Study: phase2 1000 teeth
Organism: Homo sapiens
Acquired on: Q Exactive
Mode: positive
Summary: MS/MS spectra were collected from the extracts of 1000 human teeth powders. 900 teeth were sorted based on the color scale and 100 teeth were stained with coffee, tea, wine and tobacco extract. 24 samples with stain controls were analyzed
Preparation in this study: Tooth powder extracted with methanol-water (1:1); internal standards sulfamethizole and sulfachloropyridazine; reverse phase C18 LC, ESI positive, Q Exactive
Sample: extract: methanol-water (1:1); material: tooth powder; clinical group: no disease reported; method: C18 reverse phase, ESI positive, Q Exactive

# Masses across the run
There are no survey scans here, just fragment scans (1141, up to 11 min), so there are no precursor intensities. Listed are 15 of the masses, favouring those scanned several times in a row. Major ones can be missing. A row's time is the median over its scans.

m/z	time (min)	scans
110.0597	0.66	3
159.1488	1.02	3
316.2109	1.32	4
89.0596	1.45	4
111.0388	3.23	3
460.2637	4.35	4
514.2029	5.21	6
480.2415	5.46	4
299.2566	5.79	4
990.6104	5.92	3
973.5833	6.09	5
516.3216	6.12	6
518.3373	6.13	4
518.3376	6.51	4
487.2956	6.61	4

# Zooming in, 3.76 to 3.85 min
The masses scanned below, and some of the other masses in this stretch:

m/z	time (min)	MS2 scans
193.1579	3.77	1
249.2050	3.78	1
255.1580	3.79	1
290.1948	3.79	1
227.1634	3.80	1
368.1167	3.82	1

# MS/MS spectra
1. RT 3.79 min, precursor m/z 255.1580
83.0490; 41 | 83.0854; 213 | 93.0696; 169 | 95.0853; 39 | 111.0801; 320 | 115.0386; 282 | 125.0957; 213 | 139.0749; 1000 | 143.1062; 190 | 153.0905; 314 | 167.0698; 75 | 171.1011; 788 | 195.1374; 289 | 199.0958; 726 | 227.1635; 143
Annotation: The ion is C14H23O4+. (p = 0.93).
Peak assignments: 83.0490 C5H7O+ (C9H16O3 lost) | 83.0854 C6H11+ (C8H12O4 lost) | 93.0696 C7H9+ (C7H14O4 lost) | 111.0801 C7H11O+ (C7H12O3 lost) | 115.0386 C5H7O3+ (C9H16O lost) | 125.0957 C8H13O+ (C6H10O3 lost) | 139.0749 C8H11O2+ (C6H12O2 lost) | 143.1062 C8H15O2+ (C6H8O2 lost) | 153.0905 C9H13O2+ (C5H10O2 lost) | 167.0698 C9H11O3+ (C5H12O lost) | 171.1011 C9H15O3+ (C5H8O lost) | 195.1374 C12H19O2+ (C2H4O2 lost) | 199.0958 C10H15O4+ (C4H8 lost) | 227.1635 C13H23O3+ (CO lost)

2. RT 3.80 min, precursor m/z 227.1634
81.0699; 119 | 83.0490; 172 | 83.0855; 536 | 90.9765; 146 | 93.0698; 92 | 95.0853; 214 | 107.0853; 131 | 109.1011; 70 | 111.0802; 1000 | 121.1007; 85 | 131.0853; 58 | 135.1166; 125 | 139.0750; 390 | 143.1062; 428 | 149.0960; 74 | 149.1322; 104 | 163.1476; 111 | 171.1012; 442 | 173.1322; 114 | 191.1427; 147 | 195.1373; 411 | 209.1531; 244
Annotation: The ion is C13H23O3+. (p = 1.00).
Peak assignments: 81.0699 C6H9+ (C7H14O3 lost) | 83.0490 C5H7O+ (C8H16O2 lost) | 83.0855 C6H11+ (C7H12O3 lost) | 93.0698 C7H9+ (C6H14O3 lost) | 95.0853 C7H11+ (C6H12O3 lost) | 107.0853 C8H11+ (C5H12O3 lost) | 109.1011 C8H13+ (C5H10O3 lost) | 111.0802 C7H11O+ (C6H12O2 lost) | 121.1007 C9H13+ (C4H10O3 lost) | 131.0853 C10H11+ | 135.1166 C10H15+ (C3H8O3 lost) | 139.0750 C8H11O2+ (C5H12O lost) | 143.1062 C8H15O2+ (C5H8O lost) | 149.0960 C10H13O+ | 149.1322 C11H17+ (C2H6O3 lost) | 163.1476 C12H19+ (CH2O2 + H2O lost) | 171.1012 C9H15O3+ (C4H8 lost) | 173.1322 C13H17+ (3 H2O lost) | 191.1427 C13H19O+ (2 H2O lost) | 195.1373 C12H19O2+ (CH4O lost) | 209.1531 C13H21O2+ (H2O lost)

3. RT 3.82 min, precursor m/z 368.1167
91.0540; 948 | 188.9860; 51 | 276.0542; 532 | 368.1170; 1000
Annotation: C19H24Cl2NO2+; most likely C19H24Cl2NO2 as [M]+. No structure assigned. (p = 0.90). Likely class: Benzene and substituted derivatives.
Peak assignments: 91.0540 C7H7+ | 188.9860 C8H7Cl2O+ (C11H17NO lost) | 276.0542 C12H16Cl2NO2+ (C7H8 lost) | 368.1170 C19H24Cl2NO2+ precursor
Chance of each structure for C19H24Cl2NO2 [M]+: C[N+](C)(CCOCCOc1ccc(Cl)cc1Cl)Cc1ccccc1 (in silico), p=22% | something else, p=78%

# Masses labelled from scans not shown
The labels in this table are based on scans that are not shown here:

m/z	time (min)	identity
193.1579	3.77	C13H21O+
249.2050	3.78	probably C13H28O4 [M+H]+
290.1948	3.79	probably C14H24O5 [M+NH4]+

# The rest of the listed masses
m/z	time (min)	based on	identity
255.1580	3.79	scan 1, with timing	probably [M+H-H2O]+ of the molecule that gives 290.1948 (C14H24O5)
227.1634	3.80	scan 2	C13H23O3+
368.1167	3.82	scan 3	probably C19H24Cl2NO2 [M]+

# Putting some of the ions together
- At 3.79 min, 2 masses probably come from one molecule, C14H24O5: 290.1948 [M+NH4]+ and 255.1580 [M+H-H2O]+.